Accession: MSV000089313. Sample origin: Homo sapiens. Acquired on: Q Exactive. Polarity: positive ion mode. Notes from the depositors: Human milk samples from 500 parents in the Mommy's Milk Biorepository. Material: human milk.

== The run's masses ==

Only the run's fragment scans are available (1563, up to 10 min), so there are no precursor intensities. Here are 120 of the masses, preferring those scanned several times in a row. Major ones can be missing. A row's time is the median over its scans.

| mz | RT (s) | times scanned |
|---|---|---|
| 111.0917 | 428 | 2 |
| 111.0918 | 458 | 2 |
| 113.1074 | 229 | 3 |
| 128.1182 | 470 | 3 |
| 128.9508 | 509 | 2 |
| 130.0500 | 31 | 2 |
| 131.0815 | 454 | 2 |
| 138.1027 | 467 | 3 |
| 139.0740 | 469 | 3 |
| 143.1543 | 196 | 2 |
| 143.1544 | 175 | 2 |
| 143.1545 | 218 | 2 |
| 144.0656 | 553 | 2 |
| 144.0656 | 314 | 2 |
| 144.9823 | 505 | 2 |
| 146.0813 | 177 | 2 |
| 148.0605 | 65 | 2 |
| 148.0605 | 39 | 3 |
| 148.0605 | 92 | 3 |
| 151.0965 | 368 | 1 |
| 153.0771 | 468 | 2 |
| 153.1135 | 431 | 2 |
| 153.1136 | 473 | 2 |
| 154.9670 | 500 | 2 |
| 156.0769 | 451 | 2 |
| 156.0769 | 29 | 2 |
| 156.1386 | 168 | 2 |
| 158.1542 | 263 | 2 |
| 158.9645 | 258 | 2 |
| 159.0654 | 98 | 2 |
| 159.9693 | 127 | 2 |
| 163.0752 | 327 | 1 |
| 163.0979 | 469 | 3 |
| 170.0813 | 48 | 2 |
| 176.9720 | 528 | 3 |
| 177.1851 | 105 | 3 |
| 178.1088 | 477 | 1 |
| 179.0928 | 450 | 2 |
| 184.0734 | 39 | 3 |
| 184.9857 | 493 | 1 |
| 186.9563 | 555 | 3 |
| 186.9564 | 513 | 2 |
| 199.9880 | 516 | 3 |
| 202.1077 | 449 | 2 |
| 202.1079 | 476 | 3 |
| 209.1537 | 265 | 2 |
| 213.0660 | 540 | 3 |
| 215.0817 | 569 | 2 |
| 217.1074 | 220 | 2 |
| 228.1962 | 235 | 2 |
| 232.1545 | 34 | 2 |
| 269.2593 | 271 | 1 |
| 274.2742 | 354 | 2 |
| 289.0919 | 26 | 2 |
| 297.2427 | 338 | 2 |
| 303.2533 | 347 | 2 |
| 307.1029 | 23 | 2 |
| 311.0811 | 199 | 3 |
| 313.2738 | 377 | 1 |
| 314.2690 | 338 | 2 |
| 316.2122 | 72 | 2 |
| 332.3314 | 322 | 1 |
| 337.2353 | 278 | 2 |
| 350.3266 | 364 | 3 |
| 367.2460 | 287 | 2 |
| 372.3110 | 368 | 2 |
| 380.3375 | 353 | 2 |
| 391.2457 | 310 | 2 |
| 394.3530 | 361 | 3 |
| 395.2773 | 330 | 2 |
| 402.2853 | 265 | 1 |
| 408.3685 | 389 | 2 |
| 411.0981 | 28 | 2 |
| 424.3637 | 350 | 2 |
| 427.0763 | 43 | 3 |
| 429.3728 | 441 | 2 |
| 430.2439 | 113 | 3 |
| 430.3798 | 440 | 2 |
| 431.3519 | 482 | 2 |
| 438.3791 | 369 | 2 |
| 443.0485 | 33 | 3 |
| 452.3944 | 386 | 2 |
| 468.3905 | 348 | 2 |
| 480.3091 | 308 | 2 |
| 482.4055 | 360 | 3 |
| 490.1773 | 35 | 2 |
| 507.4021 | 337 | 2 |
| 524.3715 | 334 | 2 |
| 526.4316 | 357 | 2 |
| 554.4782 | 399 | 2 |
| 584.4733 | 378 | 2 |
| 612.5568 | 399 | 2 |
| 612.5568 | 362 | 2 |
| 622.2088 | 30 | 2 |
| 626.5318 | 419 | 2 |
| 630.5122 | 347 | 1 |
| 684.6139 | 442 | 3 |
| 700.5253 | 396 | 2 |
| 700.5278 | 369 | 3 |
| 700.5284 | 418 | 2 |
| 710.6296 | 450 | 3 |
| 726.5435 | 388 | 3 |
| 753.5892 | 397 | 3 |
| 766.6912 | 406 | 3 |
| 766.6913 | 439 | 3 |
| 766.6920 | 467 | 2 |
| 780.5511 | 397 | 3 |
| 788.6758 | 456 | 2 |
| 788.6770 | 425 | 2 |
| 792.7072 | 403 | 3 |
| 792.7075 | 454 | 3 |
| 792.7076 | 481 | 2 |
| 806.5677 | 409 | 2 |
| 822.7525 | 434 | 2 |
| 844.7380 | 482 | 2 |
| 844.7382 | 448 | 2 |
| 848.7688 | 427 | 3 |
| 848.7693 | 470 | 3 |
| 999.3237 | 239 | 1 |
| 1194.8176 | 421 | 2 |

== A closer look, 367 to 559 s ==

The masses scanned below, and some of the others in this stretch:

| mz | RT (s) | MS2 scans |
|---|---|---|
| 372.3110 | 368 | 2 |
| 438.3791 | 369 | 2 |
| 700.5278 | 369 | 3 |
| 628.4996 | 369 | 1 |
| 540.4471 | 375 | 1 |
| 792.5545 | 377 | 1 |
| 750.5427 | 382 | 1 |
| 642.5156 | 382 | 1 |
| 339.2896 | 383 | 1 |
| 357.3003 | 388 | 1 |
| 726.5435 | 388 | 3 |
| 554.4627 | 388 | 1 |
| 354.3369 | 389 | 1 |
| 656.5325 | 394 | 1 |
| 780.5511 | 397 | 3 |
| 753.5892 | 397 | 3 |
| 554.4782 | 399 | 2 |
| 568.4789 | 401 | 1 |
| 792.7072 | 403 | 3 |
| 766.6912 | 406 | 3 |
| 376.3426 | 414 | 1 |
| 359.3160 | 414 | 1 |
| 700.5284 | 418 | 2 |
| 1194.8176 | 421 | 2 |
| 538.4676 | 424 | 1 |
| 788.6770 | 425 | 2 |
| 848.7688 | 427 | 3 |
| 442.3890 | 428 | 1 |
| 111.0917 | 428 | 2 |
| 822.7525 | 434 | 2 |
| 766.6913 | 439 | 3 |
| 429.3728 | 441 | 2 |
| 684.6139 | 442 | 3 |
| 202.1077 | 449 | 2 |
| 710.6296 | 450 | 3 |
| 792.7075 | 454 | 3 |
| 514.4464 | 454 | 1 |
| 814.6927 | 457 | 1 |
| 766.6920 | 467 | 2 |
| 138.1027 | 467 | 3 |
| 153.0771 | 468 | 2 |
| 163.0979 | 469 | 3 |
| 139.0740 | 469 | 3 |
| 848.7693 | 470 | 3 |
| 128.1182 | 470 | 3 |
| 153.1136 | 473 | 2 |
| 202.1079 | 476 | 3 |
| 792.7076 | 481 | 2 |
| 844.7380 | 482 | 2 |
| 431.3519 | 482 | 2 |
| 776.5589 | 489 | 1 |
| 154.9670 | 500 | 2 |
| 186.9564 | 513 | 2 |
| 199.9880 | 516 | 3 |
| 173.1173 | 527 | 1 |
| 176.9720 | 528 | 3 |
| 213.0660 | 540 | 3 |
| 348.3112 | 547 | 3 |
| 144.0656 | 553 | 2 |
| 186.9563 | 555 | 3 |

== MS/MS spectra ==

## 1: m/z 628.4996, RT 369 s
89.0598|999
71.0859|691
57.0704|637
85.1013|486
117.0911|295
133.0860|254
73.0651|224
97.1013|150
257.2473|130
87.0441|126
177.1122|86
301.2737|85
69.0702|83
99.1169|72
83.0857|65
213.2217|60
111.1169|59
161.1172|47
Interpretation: Likely formula C32H66O10 ([M+NH4]+, ion C32H70NO10+). Estimated probability 0.93. Class: Organooxygen compounds.
Assigned peaks:
301.2737 C18H37O3+
257.2473 C16H33O2+
213.2217 C14H29O+
177.1122 C8H17O4+
161.1172 C8H17O3+
133.0860 C6H13O3+
117.0911 C6H13O2+
111.1169 C8H15+
99.1169 C7H15+
97.1013 C7H13+
89.0598 C4H9O2+
87.0441 C4H7O2+
85.1013 C6H13+
83.0857 C6H11+
73.0651 C4H9O+
71.0859 C5H11+
69.0702 C5H9+
57.0704 C4H9+
Chance of each structure for C32H66O10 [M+NH4]+:
CCCCCCCCCCOCC(C)OCC(C)OCC(C)OCC(C)OCCOCCOCCOCCOCCO (in silico) 0.17
not listed 0.83

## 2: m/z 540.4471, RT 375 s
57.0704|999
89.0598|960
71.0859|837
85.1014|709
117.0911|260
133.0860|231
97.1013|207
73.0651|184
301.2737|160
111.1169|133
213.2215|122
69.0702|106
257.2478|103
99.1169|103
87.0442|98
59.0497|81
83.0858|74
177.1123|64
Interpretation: Likely formula C28H58O8 ([M+NH4]+, ion C28H62NO8+). Estimated probability 0.95. Class: Organooxygen compounds.
Assigned peaks:
257.2478 C16H33O2+
213.2215 C14H29O+
117.0911 C6H13O2+
111.1169 C8H15+
99.1169 C7H15+
97.1013 C7H13+
87.0442 C4H7O2+
85.1014 C6H13+
83.0858 C6H11+
73.0651 C4H9O+
71.0859 C5H11+
69.0702 C5H9+
59.0497 C3H7O+
57.0704 C4H9+
Chance of each structure for C28H58O8 [M+NH4]+:
CCCCCCCCCCCCCCOCCOCCOCCOCCOCCOCCOCCO 0.48
not listed 0.52

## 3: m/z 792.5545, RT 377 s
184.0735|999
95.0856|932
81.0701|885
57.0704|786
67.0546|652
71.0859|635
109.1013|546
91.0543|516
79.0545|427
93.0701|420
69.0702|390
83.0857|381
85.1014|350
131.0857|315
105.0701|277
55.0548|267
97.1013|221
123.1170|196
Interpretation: The ion is C45H79NO8P+. Estimated probability 0.99. Class: Glycerophospholipids.
Assigned peaks:
184.0735 C5H15NO4P+
131.0857 C10H11+
123.1170 C9H15+
109.1013 C8H13+
105.0701 C8H9+
97.1013 C7H13+
95.0856 C7H11+
93.0701 C7H9+
91.0543 C7H7+
85.1014 C6H13+
83.0857 C6H11+
81.0701 C6H9+
79.0545 C6H7+
71.0859 C5H11+
69.0702 C5H9+
67.0546 C5H7+
57.0704 C4H9+
55.0548 C4H7+

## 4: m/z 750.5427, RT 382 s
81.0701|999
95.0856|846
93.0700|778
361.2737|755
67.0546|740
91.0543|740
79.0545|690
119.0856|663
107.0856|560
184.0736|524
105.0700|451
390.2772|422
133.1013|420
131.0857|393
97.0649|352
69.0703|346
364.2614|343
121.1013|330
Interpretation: Tentative composition C43H77NO7P+. Estimated probability 0.59.
Assigned peaks:
390.2772 C20H41NO4P+
364.2614 C18H39NO4P+
361.2737 C23H37O3+
184.0736 C5H15NO4P+
133.1013 C10H13+
131.0857 C10H11+
121.1013 C9H13+
119.0856 C9H11+
107.0856 C8H11+
105.0700 C8H9+
97.0649 C6H9O+
95.0856 C7H11+
93.0700 C7H9+
91.0543 C7H7+
81.0701 C6H9+
79.0545 C6H7+
69.0703 C5H9+
67.0546 C5H7+

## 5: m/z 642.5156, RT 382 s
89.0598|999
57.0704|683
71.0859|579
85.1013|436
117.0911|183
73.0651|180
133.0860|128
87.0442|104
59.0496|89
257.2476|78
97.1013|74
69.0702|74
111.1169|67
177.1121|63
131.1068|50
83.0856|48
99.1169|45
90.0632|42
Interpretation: Likely formula C33H68O10 ([M+NH4]+, ion C33H72NO10+). Estimated probability 0.96. Class: Organooxygen compounds.
Assigned peaks:
257.2476 C16H33O2+
177.1121 C8H17O4+
133.0860 C6H13O3+
131.1068 C7H15O2+
117.0911 C6H13O2+
111.1169 C8H15+
99.1169 C7H15+
97.1013 C7H13+
89.0598 C4H9O2+
87.0442 C4H7O2+
85.1013 C6H13+
83.0856 C6H11+
73.0651 C4H9O+
71.0859 C5H11+
69.0702 C5H9+
59.0496 C3H7O+
57.0704 C4H9+

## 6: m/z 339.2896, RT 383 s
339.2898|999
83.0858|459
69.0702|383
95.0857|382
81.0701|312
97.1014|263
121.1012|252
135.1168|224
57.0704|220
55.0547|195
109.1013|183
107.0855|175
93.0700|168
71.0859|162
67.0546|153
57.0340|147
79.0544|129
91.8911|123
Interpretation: The ion is C21H39O3+. Estimated probability 1.00. Class: Glycerolipids. Possibly formed in the source.
Assigned peaks:
339.2898 C21H39O3+ (precursor)
135.1168 C10H15+
121.1012 C9H13+
109.1013 C8H13+
107.0855 C8H11+
97.1014 C7H13+
95.0857 C7H11+
93.0700 C7H9+
83.0858 C6H11+
81.0701 C6H9+
79.0544 C6H7+
71.0859 C5H11+
69.0702 C5H9+
67.0546 C5H7+
57.0704 C4H9+
57.0340 C3H5O+
55.0547 C4H7+

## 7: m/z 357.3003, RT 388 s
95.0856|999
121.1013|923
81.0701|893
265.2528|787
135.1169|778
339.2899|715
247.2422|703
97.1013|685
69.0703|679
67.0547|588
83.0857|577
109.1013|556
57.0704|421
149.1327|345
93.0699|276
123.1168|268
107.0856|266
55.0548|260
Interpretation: A weak lead: MG 18:1, C21H40O4, [M+H]+. Estimated probability 0.50.
Assigned peaks:
339.2899 C21H39O3+ (loss of H2O)
265.2528 C18H33O+ (loss of C3H8O3)
247.2422 C18H31+
149.1327 C11H17+
135.1169 C10H15+
123.1168 C9H15+
121.1013 C9H13+
109.1013 C8H13+
107.0856 C8H11+
97.1013 C7H13+
95.0856 C7H11+
93.0699 C7H9+
83.0857 C6H11+
81.0701 C6H9+
69.0703 C5H9+
67.0547 C5H7+
57.0704 C4H9+
55.0548 C4H7+

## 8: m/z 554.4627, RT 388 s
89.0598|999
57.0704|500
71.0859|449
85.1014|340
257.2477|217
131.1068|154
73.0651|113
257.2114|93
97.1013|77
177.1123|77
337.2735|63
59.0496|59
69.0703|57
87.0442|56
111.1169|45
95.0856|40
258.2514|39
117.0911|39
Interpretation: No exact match. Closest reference: Polidocanol, CCCCCCCCCCCCOCCOCCOCCOCCOCCOCCOCCOCCOCCO ([M+NH4]+ 600.4681), shifted by -46.0055 (-CH2O2). That gives C29H60O8 ([M+NH4]+). The scaffold is a hypothesis.
Assigned peaks:
257.2477 C16H33O2+
131.1068 C7H15O2+
117.0911 C6H13O2+
111.1169 C8H15+
97.1013 C7H13+
87.0442 C4H7O2+
85.1014 C6H13+
73.0651 C4H9O+
71.0859 C5H11+
69.0703 C5H9+
57.0704 C4H9+

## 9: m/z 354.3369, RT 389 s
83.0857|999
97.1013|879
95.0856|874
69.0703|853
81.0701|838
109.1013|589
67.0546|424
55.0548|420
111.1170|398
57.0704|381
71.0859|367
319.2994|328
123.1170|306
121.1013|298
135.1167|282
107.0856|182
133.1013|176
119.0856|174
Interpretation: The ion is C22H44NO2+. Estimated probability 1.00.
Assigned peaks:
319.2994 C22H39O+ (loss of H2O + NH3)
135.1167 C10H15+
133.1013 C10H13+
123.1170 C9H15+
121.1013 C9H13+
119.0856 C9H11+
111.1170 C8H15+
109.1013 C8H13+
107.0856 C8H11+
97.1013 C7H13+
95.0856 C7H11+
83.0857 C6H11+
81.0701 C6H9+
71.0859 C5H11+
69.0703 C5H9+
67.0546 C5H7+
57.0704 C4H9+
55.0548 C4H7+

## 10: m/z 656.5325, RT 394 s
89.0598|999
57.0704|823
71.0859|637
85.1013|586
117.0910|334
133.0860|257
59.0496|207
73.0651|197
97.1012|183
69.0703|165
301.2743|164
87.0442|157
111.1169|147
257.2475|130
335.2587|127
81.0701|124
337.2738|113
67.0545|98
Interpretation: Tentatively CCCCCCCCCCCCCCCCOCCOCCOCCOCCOCCOCCOCCOCCOCCO or a related isomer (C34H70O10, [M+NH4]+). Estimated probability 0.68. Class: Organooxygen compounds.
Assigned peaks:
337.2738 C21H37O3+
335.2587 C21H35O3+
301.2743 C18H37O3+
257.2475 C16H33O2+
117.0910 C6H13O2+
111.1169 C8H15+
97.1012 C7H13+
87.0442 C4H7O2+
85.1013 C6H13+
81.0701 C6H9+
73.0651 C4H9O+
71.0859 C5H11+
69.0703 C5H9+
67.0545 C5H7+
59.0496 C3H7O+
57.0704 C4H9+

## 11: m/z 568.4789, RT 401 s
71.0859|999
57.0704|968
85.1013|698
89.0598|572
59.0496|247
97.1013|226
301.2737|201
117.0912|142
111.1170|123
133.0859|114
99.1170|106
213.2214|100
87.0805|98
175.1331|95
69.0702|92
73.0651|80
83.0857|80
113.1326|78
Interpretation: Likely formula C30H62O8 ([M+NH4]+, ion C30H66NO8+). Estimated probability 0.99. Class: Organooxygen compounds.
Assigned peaks:
301.2737 C18H37O3+
213.2214 C14H29O+
175.1331 C9H19O3+
117.0912 C6H13O2+
113.1326 C8H17+
111.1170 C8H15+
99.1170 C7H15+
97.1013 C7H13+
87.0805 C5H11O+
85.1013 C6H13+
83.0857 C6H11+
73.0651 C4H9O+
71.0859 C5H11+
69.0702 C5H9+
59.0496 C3H7O+
57.0704 C4H9+

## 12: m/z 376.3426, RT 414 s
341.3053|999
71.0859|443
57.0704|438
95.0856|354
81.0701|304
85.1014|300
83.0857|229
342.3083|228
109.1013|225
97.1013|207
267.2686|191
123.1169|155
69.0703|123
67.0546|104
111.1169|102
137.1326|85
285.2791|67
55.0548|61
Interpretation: C21H42O4, [M+NH4]+: MG 18:0 or an isomer (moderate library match). Branching and the place of the chain on the backbone are not determined. Class: monoacylglycerol.
Assigned peaks:
341.3053 C21H41O3+ (loss of H2O + NH3)
285.2791 C18H37O2+ (loss of C3H9NO2)
267.2686 C18H35O+
137.1326 C10H17+
123.1169 C9H15+
111.1169 C8H15+
109.1013 C8H13+
97.1013 C7H13+
95.0856 C7H11+
85.1014 C6H13+
83.0857 C6H11+
81.0701 C6H9+
71.0859 C5H11+

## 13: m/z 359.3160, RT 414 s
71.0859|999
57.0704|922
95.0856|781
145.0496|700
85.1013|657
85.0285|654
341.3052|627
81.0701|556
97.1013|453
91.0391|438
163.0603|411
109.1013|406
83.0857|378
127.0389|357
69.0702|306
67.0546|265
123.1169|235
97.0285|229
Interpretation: Elutes with scan 12, and together they fit one molecule, C21H42O4, as [M+NH4]+ there and [M+H]+ here. [M+H]+ of C21H42O4. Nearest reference: MG 18:0; the fit is partial. Compound class: monoacylglycerol.
Assigned peaks:
341.3052 C21H41O3+ (loss of H2O)
123.1169 C9H15+
109.1013 C8H13+
97.1013 C7H13+
95.0856 C7H11+
85.1013 C6H13+
83.0857 C6H11+
81.0701 C6H9+
71.0859 C5H11+
69.0702 C5H9+
67.0546 C5H7+
57.0704 C4H9+

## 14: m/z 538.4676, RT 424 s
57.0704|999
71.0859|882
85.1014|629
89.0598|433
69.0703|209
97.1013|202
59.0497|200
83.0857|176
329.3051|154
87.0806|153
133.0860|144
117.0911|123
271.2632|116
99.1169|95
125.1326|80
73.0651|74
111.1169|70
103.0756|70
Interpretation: Likely formula C29H60O7 ([M+NH4]+, ion C29H64NO7+). Estimated probability 0.90. Class: Organooxygen compounds.
Assigned peaks:
271.2632 C17H35O2+
125.1326 C9H17+
117.0911 C6H13O2+
111.1169 C8H15+
103.0756 C5H11O2+
99.1169 C7H15+
97.1013 C7H13+
87.0806 C5H11O+
85.1014 C6H13+
83.0857 C6H11+
73.0651 C4H9O+
71.0859 C5H11+
69.0703 C5H9+
59.0497 C3H7O+
57.0704 C4H9+

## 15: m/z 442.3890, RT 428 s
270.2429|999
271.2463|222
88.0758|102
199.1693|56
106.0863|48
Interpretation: Likely formula C26H51NO4 ([M+H]+, ion C26H52NO4+). Estimated probability 0.98. Class: Fatty Acyls.
Assigned peaks:
270.2429 C16H32NO2+
199.1693 C12H23O2+
106.0863 C4H12NO2+
88.0758 C4H10NO+
Chance of each structure for C26H51NO4 [M+H]+:
CCCCCCCCCCCC(=O)N(CCO)CCOC(=O)CCCCCCCCC (in silico) 0.18
not listed 0.82

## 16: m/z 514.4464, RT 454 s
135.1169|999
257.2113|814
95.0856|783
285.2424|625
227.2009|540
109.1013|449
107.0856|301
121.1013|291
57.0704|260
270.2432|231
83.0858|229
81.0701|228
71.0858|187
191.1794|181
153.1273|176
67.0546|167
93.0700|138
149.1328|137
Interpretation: Tentative composition C30H60NO5+. Estimated probability 0.58.
Assigned peaks:
285.2424 C17H33O3+
270.2432 C16H32NO2+
257.2113 C15H29O3+
227.2009 C14H27O2+
191.1794 C14H23+
153.1273 C10H17O+
149.1328 C11H17+
135.1169 C10H15+
121.1013 C9H13+
109.1013 C8H13+
107.0856 C8H11+
95.0856 C7H11+
93.0700 C7H9+
83.0858 C6H11+
81.0701 C6H9+
71.0858 C5H11+
67.0546 C5H7+
57.0704 C4H9+

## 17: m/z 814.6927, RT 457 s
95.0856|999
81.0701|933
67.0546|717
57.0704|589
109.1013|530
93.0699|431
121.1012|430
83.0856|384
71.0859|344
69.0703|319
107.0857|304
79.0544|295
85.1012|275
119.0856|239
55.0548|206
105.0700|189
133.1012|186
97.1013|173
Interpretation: The ion is C49H93NNaO6+. Another ion of the same compound would help confirm this. Estimated probability 0.94.
Assigned peaks:
133.1012 C10H13+
121.1012 C9H13+
119.0856 C9H11+
109.1013 C8H13+
107.0857 C8H11+
105.0700 C8H9+
97.1013 C7H13+
95.0856 C7H11+
93.0699 C7H9+
85.1012 C6H13+
83.0856 C6H11+
81.0701 C6H9+
79.0544 C6H7+
71.0859 C5H11+
69.0703 C5H9+
67.0546 C5H7+
57.0704 C4H9+
55.0548 C4H7+

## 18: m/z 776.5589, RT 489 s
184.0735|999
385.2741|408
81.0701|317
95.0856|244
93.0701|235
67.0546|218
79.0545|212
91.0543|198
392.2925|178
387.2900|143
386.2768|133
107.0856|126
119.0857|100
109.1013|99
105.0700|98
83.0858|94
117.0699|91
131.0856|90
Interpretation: Tentative composition C45H79NO7P+. Estimated probability 0.87. Class: Glycerophospholipids.
Assigned peaks:
392.2925 C20H43NO4P+
387.2900 C25H39O3+
385.2741 C25H37O3+
184.0735 C5H15NO4P+
131.0856 C10H11+
119.0857 C9H11+
117.0699 C9H9+
109.1013 C8H13+
107.0856 C8H11+
105.0700 C8H9+
95.0856 C7H11+
93.0701 C7H9+
91.0543 C7H7+
83.0858 C6H11+
81.0701 C6H9+
79.0545 C6H7+
67.0546 C5H7+

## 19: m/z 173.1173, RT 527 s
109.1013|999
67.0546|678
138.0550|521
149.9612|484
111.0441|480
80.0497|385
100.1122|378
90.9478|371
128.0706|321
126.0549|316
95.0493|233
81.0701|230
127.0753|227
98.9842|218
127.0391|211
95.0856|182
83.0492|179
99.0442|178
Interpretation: The ion is C9H17O3+. Much of the strong signal is not assigned to this ion.

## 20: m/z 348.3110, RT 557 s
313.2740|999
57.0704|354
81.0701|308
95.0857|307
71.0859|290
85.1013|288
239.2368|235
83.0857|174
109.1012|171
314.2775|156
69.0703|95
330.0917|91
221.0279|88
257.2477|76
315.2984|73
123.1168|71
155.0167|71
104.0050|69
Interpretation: Likely the lipid MG 16:0 (C19H38O4, [M+NH4]+). Estimated probability 0.85.
Assigned peaks:
313.2740 C19H37O3+ (loss of H2O + NH3)
257.2477 C16H33O2+ (loss of C3H9NO2)
239.2368 C16H31O+
123.1168 C9H15+
109.1012 C8H13+
95.0857 C7H11+
85.1013 C6H13+
83.0857 C6H11+
81.0701 C6H9+
71.0859 C5H11+
69.0703 C5H9+
57.0704 C4H9+

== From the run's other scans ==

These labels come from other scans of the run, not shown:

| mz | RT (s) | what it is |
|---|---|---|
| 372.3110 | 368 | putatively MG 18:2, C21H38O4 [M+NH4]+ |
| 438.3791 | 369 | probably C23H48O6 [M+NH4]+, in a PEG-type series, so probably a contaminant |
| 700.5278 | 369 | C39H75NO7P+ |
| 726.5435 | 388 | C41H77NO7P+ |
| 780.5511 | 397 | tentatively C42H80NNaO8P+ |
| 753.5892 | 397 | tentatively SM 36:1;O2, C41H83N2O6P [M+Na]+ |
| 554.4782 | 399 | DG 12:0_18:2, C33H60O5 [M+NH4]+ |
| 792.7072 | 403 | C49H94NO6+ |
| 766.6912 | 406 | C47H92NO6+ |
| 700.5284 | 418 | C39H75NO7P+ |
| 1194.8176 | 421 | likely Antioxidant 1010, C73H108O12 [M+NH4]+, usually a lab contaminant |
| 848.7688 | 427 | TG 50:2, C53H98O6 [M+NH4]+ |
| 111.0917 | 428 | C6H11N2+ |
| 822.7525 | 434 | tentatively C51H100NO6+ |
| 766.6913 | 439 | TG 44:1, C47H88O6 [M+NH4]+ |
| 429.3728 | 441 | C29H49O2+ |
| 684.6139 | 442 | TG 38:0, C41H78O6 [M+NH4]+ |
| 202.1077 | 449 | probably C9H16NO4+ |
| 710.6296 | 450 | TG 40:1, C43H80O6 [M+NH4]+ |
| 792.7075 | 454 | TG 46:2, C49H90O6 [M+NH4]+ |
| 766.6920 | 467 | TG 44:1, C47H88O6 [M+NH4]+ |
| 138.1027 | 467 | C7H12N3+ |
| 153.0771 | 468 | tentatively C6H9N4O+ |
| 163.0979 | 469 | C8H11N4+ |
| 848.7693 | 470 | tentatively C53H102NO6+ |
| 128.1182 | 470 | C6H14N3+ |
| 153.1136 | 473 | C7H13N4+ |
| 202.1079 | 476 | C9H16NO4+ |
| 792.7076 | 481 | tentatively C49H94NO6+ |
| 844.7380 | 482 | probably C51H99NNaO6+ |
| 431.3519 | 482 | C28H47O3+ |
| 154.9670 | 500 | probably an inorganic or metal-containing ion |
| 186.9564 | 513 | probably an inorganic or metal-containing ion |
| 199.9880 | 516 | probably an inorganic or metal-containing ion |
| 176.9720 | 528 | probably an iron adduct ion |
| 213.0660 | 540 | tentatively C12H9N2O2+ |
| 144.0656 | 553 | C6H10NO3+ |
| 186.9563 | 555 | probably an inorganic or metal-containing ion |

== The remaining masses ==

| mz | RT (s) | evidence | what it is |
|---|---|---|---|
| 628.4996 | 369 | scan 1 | probably C32H66O10 [M+NH4]+, in a PEG-type series, so probably a contaminant |
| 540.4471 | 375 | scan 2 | probably C28H58O8 [M+NH4]+, in a PEG-type series, so probably a contaminant |
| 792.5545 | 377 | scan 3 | C45H79NO8P+ |
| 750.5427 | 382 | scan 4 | tentatively C43H77NO7P+ |
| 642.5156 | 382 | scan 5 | probably C33H68O10 [M+NH4]+, in a PEG-type series, so probably a contaminant |
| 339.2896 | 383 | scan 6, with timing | probably [M+H-H2O]+ of the molecule that gives 357.3003 (tentatively MG 18:1) |
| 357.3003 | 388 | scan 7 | tentatively MG 18:1, C21H40O4 [M+H]+ |
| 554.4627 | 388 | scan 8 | probably C29H60O8 [M+NH4]+, in a PEG-type series, so probably a contaminant |
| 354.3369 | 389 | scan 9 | C22H44NO2+ |
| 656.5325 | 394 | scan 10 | tentatively CCCCCCCCCCCCCCCCOCCOCCOCCOCCOCCOCCOCCOCCOCCO or an isomer, C34H70O10 [M+NH4]+, usually a lab contaminant |
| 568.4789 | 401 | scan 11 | probably C30H62O8 [M+NH4]+, in a PEG-type series, so probably a contaminant |
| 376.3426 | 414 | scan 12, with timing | probably [M+NH4]+ of the molecule that gives 359.3160 (tentatively MG 18:0 or an isomer) |
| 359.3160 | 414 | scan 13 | tentatively MG 18:0 or an isomer, C21H42O4 [M+H]+ |
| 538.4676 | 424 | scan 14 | probably C29H60O7 [M+NH4]+ |
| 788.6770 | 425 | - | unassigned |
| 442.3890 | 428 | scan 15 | probably C26H51NO4 [M+H]+ |
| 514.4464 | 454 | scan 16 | tentatively C30H60NO5+ |
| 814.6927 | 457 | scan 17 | probably C49H93NNaO6+ |
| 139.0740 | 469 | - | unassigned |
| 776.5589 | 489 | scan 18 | tentatively C45H79NO7P+ |
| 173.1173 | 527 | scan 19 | probably C9H17O3+ (the spectrum may be mixed) |
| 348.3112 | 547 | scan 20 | likely MG 16:0, C19H38O4 [M+NH4]+ |

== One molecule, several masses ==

- At 388 s, 2 masses probably come from one molecule, tentatively MG 18:1 (C21H40O4): 357.3003 [M+H]+ and 339.2896 [M+H-H2O]+.
- At 414 s, 2 masses probably come from one molecule, tentatively MG 18:0 or an isomer (C21H42O4): 359.3160 [M+H]+ and 376.3426 [M+NH4]+.